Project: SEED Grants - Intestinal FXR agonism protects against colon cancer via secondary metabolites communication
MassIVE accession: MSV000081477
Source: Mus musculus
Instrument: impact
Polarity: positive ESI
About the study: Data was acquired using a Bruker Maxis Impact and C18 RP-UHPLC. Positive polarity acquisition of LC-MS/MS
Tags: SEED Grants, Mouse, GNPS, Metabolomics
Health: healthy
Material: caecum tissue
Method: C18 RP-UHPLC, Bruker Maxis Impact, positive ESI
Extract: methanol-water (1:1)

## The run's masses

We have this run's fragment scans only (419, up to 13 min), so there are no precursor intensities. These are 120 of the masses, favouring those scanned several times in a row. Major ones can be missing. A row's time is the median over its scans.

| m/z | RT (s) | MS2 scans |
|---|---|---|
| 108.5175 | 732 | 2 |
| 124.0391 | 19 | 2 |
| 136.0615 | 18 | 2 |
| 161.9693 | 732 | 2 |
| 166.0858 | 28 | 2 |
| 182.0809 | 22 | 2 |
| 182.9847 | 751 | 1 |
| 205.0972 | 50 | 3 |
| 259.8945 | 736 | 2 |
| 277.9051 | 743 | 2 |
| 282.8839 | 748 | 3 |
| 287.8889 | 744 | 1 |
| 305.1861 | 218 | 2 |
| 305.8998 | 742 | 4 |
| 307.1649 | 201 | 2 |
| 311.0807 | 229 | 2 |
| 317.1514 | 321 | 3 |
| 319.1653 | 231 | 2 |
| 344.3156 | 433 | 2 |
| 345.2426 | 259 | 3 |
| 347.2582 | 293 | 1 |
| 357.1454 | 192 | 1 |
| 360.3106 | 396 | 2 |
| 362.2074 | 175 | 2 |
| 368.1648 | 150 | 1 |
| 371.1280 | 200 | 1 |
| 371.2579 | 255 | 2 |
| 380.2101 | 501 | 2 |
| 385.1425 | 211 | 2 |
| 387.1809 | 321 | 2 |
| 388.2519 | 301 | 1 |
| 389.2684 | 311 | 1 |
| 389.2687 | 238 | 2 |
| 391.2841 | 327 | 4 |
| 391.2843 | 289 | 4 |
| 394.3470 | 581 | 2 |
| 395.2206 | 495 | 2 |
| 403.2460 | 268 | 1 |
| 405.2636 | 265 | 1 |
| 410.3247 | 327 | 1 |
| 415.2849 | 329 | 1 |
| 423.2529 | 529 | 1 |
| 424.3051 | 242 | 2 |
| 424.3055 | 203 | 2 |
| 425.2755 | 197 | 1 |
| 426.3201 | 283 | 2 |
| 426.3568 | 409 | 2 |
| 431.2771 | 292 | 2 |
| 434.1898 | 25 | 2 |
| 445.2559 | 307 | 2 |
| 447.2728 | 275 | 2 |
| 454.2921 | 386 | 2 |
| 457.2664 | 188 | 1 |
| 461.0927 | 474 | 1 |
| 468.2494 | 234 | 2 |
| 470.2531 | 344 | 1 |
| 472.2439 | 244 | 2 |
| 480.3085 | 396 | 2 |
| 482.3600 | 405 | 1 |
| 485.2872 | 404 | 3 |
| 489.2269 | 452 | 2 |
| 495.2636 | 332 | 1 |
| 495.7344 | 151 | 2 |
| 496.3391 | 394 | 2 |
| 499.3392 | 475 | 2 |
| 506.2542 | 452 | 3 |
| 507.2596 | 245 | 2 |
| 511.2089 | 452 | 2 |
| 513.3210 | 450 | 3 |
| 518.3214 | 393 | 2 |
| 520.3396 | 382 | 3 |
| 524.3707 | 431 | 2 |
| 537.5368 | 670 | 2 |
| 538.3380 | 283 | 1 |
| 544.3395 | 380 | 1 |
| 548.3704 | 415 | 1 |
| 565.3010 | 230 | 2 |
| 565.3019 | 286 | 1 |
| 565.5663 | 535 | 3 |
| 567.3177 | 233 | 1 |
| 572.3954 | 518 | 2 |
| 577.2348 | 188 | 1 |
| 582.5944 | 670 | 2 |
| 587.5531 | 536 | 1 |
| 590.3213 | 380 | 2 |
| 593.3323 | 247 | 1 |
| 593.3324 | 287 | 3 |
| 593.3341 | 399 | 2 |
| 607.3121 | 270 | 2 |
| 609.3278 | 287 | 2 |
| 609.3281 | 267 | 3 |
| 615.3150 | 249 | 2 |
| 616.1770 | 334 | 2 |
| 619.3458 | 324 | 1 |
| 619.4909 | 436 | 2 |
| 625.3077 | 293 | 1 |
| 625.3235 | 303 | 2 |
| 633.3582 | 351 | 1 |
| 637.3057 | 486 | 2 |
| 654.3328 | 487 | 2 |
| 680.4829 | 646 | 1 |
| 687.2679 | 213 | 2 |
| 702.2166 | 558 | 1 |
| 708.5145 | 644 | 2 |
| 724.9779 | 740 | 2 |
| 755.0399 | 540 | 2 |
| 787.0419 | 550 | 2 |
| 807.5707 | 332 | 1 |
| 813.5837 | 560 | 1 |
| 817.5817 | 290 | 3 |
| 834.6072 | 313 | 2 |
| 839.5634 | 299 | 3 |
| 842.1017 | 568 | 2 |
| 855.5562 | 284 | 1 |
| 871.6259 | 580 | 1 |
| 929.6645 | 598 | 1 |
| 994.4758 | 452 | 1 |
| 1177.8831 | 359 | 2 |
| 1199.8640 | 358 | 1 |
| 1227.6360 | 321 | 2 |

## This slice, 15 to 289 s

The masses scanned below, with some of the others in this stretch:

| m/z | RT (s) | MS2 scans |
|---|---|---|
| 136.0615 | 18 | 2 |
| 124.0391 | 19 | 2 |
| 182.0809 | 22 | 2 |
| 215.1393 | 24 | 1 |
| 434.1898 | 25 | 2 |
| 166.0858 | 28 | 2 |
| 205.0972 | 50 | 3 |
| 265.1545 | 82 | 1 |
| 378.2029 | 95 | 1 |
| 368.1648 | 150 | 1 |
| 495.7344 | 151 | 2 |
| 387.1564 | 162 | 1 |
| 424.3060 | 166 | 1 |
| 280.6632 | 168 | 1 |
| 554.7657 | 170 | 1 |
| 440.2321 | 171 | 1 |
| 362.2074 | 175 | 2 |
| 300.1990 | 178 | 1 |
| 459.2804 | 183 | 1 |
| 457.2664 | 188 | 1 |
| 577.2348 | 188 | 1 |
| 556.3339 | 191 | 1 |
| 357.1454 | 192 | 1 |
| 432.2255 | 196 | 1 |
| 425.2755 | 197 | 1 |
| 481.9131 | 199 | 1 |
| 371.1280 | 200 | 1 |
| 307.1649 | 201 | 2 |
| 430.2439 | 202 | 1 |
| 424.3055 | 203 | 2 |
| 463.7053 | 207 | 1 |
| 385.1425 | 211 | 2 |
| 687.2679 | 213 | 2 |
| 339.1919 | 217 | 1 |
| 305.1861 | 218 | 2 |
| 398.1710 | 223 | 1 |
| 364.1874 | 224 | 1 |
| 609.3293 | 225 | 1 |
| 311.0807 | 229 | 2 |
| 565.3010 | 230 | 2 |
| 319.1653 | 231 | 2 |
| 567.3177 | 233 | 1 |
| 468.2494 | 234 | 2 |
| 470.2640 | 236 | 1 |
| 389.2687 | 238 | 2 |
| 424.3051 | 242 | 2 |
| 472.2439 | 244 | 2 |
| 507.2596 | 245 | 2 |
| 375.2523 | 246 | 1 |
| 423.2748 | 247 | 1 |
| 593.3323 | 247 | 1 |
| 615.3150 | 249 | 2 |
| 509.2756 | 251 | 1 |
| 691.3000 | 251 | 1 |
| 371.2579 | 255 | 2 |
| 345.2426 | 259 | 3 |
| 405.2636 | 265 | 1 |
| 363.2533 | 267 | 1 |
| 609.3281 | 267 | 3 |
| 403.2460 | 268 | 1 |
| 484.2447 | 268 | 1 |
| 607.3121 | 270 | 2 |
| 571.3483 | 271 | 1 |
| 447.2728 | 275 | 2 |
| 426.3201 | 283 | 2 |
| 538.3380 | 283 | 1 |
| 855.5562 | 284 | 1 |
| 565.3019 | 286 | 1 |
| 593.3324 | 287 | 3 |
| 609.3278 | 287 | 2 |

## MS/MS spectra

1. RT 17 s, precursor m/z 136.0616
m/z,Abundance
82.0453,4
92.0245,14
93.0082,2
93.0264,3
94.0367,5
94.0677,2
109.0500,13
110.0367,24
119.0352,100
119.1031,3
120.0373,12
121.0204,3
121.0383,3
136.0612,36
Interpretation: Composition C5H6N5+; not identified further. This scan alone may not settle the call. (p = 0.98).
Annotated peaks:
- 92.0245 C4H2N3+ loss of CH4N2
- 109.0500 C4H5N4+ loss of HCN
- 119.0352 C5H3N4+ loss of NH3
- 136.0612 precursor

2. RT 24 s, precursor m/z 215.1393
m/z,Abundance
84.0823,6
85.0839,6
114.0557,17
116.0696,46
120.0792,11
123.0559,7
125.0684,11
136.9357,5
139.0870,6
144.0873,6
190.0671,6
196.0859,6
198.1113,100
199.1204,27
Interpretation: Likely formula C10H18N2O3 ([M+H]+, ion C10H19N2O3+). This scan alone may not settle the call. (p = 0.82).
Annotated peaks:
- 114.0557 C5H8NO2+
- 116.0696 C5H10NO2+ loss of C5H9NO
- 139.0870 C7H11N2O+ loss of C3H8O2
- 198.1113 C10H16NO3+ loss of NH3

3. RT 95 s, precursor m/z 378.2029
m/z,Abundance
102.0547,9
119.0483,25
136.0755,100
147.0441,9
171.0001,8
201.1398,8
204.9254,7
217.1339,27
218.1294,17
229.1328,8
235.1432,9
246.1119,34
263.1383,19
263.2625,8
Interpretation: Likely formula C19H27N3O5 ([M+H]+, ion C19H28N3O5+). This scan alone may not settle the call. (p = 0.76).
Structure candidates for C19H27N3O5 [M+H]+, most likely first:
- Tyr-Val-Pro, CC(C)C(NC(=O)C(N)Cc1ccc(O)cc1)C(=O)N1CCCC1C(=O)O (19%)
- Val-Tyr-Pro, CC(C)C(N)C(=O)NC(Cc1ccc(O)cc1)C(=O)N1CCCC1C(=O)O (10%)
- other (71%)
Annotated peaks:
- 102.0547 C4H8NO2+
- 119.0483 C8H7O+
- 136.0755 C8H10NO+
- 147.0441 C9H7O2+
- 217.1339 C13H17N2O+
- 218.1294 C14H18O2+•
- 229.1328 C14H17N2O+
- 235.1432 C13H19N2O2+
- 246.1119 C14H16NO3+
- 263.1383 C14H19N2O3+

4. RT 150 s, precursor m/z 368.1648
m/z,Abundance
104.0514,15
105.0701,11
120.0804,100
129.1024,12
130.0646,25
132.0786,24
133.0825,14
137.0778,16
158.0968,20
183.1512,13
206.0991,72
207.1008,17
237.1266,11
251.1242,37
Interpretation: Tentatively Met-Phe-Ala, CSCCC(N)C(=O)NC(Cc1ccccc1)C(=O)NC(C)C(=O)O or a related isomer (C17H25N3O4S, [M+H]+). This scan alone may not settle the call. (p = 0.51).
Structure candidates for C17H25N3O4S [M+H]+, most likely first:
- Met-Phe-Ala, CSCCC(N)C(=O)NC(Cc1ccccc1)C(=O)NC(C)C(=O)O (38%)
- other (62%)
Annotated peaks:
- 105.0701 C8H9+
- 120.0804 C8H10N+
- 129.1024 C6H13N2O+
- 130.0646 C9H8N+
- 158.0968 C11H12N+
- 206.0991 C12H16NS+
- 237.1266 C9H21N2O3S+

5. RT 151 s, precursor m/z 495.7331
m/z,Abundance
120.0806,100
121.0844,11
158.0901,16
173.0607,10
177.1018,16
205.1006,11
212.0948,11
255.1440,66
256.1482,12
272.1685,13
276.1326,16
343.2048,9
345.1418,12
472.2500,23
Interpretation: Small ions: 120.0806 C8H10N+. Commonly read as 120.0806 (phenylalanine immonium), though other structures fit.

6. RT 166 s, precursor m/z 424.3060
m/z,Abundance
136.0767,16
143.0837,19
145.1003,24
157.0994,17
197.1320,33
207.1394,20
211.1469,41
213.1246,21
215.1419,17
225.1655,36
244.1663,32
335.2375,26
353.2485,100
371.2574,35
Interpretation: Likely formula C24H38O5 ([M+NH4]+, ion C24H42NO5+).

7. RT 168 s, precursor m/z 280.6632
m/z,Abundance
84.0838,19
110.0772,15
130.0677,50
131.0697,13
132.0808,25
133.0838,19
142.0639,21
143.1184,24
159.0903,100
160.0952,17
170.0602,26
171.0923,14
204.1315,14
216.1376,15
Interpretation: No confident match or formula.

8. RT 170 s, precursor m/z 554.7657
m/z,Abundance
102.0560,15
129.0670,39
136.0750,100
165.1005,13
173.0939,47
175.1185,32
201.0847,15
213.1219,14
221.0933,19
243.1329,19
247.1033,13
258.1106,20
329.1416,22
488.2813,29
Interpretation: Unassigned.

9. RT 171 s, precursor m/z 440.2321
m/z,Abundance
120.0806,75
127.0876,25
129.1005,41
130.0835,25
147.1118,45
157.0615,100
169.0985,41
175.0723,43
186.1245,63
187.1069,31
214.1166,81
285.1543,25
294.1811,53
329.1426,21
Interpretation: Small ions: 120.0806 C8H10N+. Commonly read as 120.0806 (phenylalanine immonium), though other structures fit.

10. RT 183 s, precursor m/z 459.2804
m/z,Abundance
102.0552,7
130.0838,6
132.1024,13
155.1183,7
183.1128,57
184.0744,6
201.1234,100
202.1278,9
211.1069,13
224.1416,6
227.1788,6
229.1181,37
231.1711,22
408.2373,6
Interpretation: Likely formula C21H38N4O7 ([M+H]+, ion C21H39N4O7+). (p = 0.76).
Annotated peaks:
- 102.0552 C4H8NO2+
- 132.1024 C6H14NO2+
- 155.1183 C8H15N2O+
- 183.1128 C9H15N2O2+
- 201.1234 C9H17N2O3+
- 211.1069 C10H15N2O3+
- 227.1788 C17H23+
- 229.1181 C10H17N2O4+

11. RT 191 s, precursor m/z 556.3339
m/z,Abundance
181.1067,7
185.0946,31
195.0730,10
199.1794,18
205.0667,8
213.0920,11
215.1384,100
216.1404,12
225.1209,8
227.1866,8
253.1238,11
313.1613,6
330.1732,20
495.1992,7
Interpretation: Tentative composition C26H46N5O8+. (p = 0.53).
Annotated peaks:
- 181.1067 C7H17O5+
- 185.0946 C11H11N3+•
- 199.1794 C11H23N2O+
- 215.1384 C10H19N2O3+
- 227.1866 C11H23N4O+

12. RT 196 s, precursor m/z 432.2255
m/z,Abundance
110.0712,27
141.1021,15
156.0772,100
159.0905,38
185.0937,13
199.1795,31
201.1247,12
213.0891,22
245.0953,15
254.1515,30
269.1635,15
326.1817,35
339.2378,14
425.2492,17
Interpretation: Tentative composition C21H30N5O5+. This scan alone may not settle the call. (p = 0.63).
Annotated peaks:
- 110.0712 C5H8N3+
- 141.1021 C7H13N2O+
- 156.0772 C6H10N3O2+
- 159.0905 C10H11N2+
- 185.0937 C11H11N3+•
- 199.1795 C11H23N2O+
- 213.0891 C12H11N3O+•
- 245.0953 C18H13O+
- 269.1635 C17H21N2O+
- 326.1817 C14H24N5O4+

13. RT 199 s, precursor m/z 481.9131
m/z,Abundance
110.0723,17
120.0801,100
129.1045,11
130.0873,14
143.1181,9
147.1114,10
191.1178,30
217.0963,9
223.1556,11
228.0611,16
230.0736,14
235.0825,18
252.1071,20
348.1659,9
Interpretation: Small ions: 143.1181 C7H15N2O+, 120.0801 C8H10N+. Commonly read as 120.0801 (phenylalanine immonium), though other structures fit.

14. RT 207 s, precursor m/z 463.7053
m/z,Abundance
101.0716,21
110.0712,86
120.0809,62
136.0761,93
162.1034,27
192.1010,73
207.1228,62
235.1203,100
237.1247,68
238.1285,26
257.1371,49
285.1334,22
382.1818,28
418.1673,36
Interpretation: Small ions: 136.0761 C8H10NO+, 120.0809 C8H10N+, 110.0712 C5H8N3+. Commonly read as 136.0761 (tyrosine immonium), 120.0809 (phenylalanine immonium), 110.0712 (histidine immonium), though other structures fit.

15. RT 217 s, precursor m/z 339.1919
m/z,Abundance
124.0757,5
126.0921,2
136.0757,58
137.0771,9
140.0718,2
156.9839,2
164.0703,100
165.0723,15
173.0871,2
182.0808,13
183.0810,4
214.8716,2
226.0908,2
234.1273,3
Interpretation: Small ions: 136.0757 C8H10NO+, 124.0757 C7H10NO+. Commonly read as 136.0757 (tyrosine immonium), though other structures fit. Candidate ion formulas, none certain: C17H27N2O5+, score 0.14.

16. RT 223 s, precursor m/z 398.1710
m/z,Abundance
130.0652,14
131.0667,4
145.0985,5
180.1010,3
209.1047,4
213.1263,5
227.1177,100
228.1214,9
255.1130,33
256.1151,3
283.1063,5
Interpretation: Likely formula C21H23N3O5 ([M+H]+, ion C21H24N3O5+). (p = 0.90).
Annotated peaks:
- 130.0652 C9H8N+
- 213.1263 C15H17O+
- 227.1177 C14H15N2O+
- 255.1130 C15H15N2O2+
- 283.1063 C16H15N2O3+

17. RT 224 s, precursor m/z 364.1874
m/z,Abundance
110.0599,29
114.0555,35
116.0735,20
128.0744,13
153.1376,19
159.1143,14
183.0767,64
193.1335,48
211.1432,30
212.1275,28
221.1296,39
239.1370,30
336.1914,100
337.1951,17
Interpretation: Precursor loses CO to 336.1914. Small ions: 110.0599 C6H8NO+.

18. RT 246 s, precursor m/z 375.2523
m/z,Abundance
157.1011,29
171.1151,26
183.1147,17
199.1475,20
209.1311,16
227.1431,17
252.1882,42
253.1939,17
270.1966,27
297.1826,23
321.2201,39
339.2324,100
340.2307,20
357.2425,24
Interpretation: Composition C23H35O4+; not identified further. (p = 0.99).
Structure candidates, most likely first:
- CC(CC(=O)O)C1CCC2C3C(O)CC4CC(=O)CCC4(C)C3CC(O)C12C as [M+H-H2O]+ (11%)
- CC(CC(=O)O)C1C(O)CC2C3C(O)C(O)C4CC(O)CCC4(C)C3CCC21C as [M+H-2H2O]+ (in silico) (4%)
- CC(CC(=O)O)C1C(O)CC2C3C(O)CC4CC(O)CCC4(C)C3CC(O)C21C as [M+H-2H2O]+ (in silico) (4%)
- Calcitroate, C=C1C(=CC=C2CCCC3(C)C2CCC3C(C)CC(=O)O)CC(O)CC1O as [M+H]+ (4%)
- other (77%)
Annotated peaks:
- 157.1011 C12H13+
- 199.1475 C15H19+
- 227.1431 C16H19O+
- 270.1966 C19H26O+•
- 321.2201 C23H29O+ loss of 3 H2O
- 339.2324 C23H31O2+ loss of 2 H2O
- 357.2425 C23H33O3+ loss of H2O

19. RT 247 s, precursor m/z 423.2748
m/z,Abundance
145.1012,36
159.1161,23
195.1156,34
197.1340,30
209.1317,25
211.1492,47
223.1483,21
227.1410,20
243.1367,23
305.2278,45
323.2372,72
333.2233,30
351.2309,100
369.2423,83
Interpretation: Likely formula C24H38O6 ([M+H]+, ion C24H39O6+). (p = 0.94).
Structure candidates for C24H38O6 [M+H]+, most likely first:
- CC(CCC(=O)O)C1CCC2C3C(=O)C(O)C4CC(O)CCC4(C)C3CC(O)C12C (9%)
- CC(CCC(=O)O)C1CCC2C3C(O)CC4CC(O)CCC4(C)C3C(=O)C(O)C12C (8%)
- other (83%)
Annotated peaks:
- 145.1012 C11H13+
- 159.1161 C12H15+
- 195.1156 C15H15+
- 209.1317 C16H17+
- 223.1483 C17H19+
- 323.2372 C23H31O+
- 351.2309 C24H31O2+
- 369.2423 C24H33O3+ loss of 3 H2O

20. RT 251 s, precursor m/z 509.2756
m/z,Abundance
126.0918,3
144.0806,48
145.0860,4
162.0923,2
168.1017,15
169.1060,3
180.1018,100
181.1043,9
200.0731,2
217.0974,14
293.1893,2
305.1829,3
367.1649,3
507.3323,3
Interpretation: Tentative composition C28H37N4O5+. Another ion of the same compound would help confirm this. (p = 0.62).
Annotated peaks:
- 144.0806 C10H10N+
- 168.1017 C9H14NO2+
- 180.1018 C10H14NO2+
- 217.0974 C12H13N2O2+

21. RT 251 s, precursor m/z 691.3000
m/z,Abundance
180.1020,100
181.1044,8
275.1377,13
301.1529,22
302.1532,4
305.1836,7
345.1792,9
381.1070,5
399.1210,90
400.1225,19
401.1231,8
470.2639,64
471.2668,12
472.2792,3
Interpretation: Candidate ion formulas, none certain: C37H47N4O5S2+, score 0.09.

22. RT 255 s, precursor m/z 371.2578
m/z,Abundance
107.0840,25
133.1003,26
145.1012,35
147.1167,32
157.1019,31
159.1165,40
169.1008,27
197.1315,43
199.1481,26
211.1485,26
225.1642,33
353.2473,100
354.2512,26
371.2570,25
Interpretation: Composition C24H35O3+; not identified further. (p = 1.00).
Annotated peaks:
- 133.1003 C10H13+
- 145.1012 C11H13+
- 147.1167 C11H15+
- 159.1165 C12H15+
- 169.1008 C13H13+
- 197.1315 C15H17+
- 199.1481 C15H19+
- 211.1485 C16H19+
- 225.1642 C17H21+
- 353.2473 C24H33O2+ loss of H2O
- 371.2570 precursor

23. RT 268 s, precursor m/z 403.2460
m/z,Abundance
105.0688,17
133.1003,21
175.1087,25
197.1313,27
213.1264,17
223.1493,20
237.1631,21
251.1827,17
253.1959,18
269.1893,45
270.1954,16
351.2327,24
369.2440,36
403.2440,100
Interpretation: Tentative composition C22H36NaO5+. Another ion of the same compound would help confirm this.

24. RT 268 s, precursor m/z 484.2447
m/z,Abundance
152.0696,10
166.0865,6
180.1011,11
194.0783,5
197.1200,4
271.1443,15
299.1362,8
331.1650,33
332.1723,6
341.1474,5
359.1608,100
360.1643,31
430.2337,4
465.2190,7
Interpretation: Tentative composition C26H34N3O6+. (p = 0.66).
Annotated peaks:
- 152.0696 C8H10NO2+
- 166.0865 C9H12NO2+
- 180.1011 C10H14NO2+
- 271.1443 C16H19N2O2+
- 331.1650 C18H23N2O4+
- 359.1608 C19H23N2O5+
- 430.2337 C23H32N3O5+ loss of C3H2O

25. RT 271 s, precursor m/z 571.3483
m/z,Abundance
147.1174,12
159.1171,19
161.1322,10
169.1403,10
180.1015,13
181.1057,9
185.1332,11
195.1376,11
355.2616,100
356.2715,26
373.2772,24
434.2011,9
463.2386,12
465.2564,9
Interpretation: Tentative composition C30H51O10+. This scan alone may not settle the call. Much of the strong signal is not assigned to this ion.

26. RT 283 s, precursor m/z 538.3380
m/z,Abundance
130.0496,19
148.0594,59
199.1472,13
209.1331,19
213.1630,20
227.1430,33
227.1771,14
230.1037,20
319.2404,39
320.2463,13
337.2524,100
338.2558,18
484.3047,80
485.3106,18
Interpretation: Tentative composition C29H48NO8+. This scan alone may not settle the call.

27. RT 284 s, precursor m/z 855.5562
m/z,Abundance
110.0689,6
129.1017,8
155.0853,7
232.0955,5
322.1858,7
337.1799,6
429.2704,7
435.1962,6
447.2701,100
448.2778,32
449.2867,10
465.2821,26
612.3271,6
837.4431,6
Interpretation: Small ions: 155.0853 C12H11+, 129.1017 C6H13N2O+.

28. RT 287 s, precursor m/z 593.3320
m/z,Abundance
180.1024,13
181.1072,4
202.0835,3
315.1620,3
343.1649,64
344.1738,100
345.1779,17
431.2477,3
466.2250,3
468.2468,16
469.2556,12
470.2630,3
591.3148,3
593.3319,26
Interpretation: Likely formula C33H44N4O6 ([M+H]+, ion C33H45N4O6+). (p = 0.84). Class: Tetrapyrroles and derivatives.
Structure candidates for C33H44N4O6 [M+H]+, most likely first:
- CCC1=C(C)C(=O)NC1CC1=NC(=Cc2[nH]c(CC3NC(=O)C(CC)C3C)c(C)c2CCC(=O)O)C(CCC(=O)O)=C1C (in silico) (12%)
- CCC=C(C)C(Cc1[nH]c(C=C2N=C(CC3NC(=O)C(C)=C3CC)C(C)=C2CCC(=O)O)c(CCC(=O)O)c1C)NC=O (4%)
- other (84%)
Annotated peaks:
- 180.1024 C10H14NO2+
- 343.1649 C19H23N2O4+
- 344.1738 C22H22N3O+
- 468.2468 C26H34N3O5+
- 469.2556 C26H35N3O5+•
- 593.3319 precursor

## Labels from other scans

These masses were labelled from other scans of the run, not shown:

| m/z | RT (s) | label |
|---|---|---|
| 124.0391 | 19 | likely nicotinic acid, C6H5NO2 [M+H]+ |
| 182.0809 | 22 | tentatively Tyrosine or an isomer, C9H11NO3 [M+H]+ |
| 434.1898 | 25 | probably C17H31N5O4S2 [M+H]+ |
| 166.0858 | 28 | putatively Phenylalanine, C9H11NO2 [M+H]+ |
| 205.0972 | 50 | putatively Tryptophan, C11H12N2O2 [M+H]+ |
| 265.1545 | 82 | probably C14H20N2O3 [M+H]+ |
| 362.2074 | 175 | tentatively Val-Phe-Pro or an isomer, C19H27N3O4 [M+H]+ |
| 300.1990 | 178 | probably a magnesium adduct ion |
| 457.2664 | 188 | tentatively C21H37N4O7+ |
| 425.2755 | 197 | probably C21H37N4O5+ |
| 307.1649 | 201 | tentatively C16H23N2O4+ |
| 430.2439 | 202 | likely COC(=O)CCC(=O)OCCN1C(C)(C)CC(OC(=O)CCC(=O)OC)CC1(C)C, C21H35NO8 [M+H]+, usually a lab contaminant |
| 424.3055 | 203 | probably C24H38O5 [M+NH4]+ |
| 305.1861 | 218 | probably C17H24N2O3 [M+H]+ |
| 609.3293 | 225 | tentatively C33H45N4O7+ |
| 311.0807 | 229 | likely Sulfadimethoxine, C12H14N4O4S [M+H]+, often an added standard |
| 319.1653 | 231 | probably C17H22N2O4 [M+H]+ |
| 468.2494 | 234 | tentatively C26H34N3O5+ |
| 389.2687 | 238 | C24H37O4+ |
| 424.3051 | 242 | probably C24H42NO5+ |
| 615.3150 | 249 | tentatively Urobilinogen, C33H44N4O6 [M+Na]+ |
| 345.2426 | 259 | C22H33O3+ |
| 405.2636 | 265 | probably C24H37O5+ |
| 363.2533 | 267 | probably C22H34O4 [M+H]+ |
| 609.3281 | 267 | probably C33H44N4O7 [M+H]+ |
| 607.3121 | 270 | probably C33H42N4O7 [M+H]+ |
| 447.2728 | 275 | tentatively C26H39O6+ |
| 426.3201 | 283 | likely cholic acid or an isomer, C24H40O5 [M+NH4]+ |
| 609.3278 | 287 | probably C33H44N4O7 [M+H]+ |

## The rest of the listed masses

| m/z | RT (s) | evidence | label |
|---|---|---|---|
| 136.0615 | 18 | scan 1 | probably C5H6N5+ |
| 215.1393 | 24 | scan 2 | probably C10H18N2O3 [M+H]+ |
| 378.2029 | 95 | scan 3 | probably C19H27N3O5 [M+H]+ |
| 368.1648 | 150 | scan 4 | tentatively Met-Phe-Ala or an isomer, C17H25N3O4S [M+H]+ |
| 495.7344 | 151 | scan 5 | unassigned |
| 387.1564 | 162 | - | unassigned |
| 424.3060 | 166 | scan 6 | probably C24H38O5 [M+NH4]+ |
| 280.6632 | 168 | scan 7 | unassigned |
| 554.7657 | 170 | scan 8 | unassigned |
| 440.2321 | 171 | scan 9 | unassigned |
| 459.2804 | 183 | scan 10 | probably C21H38N4O7 [M+H]+ |
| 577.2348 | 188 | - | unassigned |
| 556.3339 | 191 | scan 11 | tentatively C26H46N5O8+ |
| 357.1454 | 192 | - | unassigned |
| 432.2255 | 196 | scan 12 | tentatively C21H30N5O5+ |
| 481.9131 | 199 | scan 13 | unassigned |
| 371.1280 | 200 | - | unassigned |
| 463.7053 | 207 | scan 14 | unassigned |
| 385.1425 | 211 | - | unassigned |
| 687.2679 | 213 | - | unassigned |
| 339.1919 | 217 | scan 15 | unassigned |
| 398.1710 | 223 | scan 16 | probably C21H23N3O5 [M+H]+ |
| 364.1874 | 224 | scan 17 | unassigned |
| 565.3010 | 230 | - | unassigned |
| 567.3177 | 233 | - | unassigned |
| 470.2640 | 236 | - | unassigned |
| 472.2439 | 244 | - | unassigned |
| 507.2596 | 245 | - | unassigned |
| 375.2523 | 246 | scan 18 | C23H35O4+ |
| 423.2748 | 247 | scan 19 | probably C24H38O6 [M+H]+ |
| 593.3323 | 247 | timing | probably [M+H]+ of the molecule that gives 615.3150 (tentatively Urobilinogen) |
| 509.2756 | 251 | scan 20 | tentatively C28H37N4O5+ |
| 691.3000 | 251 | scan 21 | unassigned |
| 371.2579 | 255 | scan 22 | C24H35O3+ |
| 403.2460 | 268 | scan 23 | tentatively C22H36NaO5+ |
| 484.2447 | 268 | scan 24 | tentatively C26H34N3O6+ |
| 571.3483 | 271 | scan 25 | tentatively C30H51O10+ (the spectrum may be mixed) |
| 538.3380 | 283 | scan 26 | tentatively C29H48NO8+ |
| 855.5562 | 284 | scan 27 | unassigned |
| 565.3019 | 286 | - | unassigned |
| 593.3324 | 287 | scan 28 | probably C33H44N4O6 [M+H]+ |

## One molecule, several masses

- At 249 s, 2 masses probably come from one molecule, tentatively Urobilinogen (C33H44N4O6): 615.3150 [M+Na]+ and 593.3323 [M+H]+.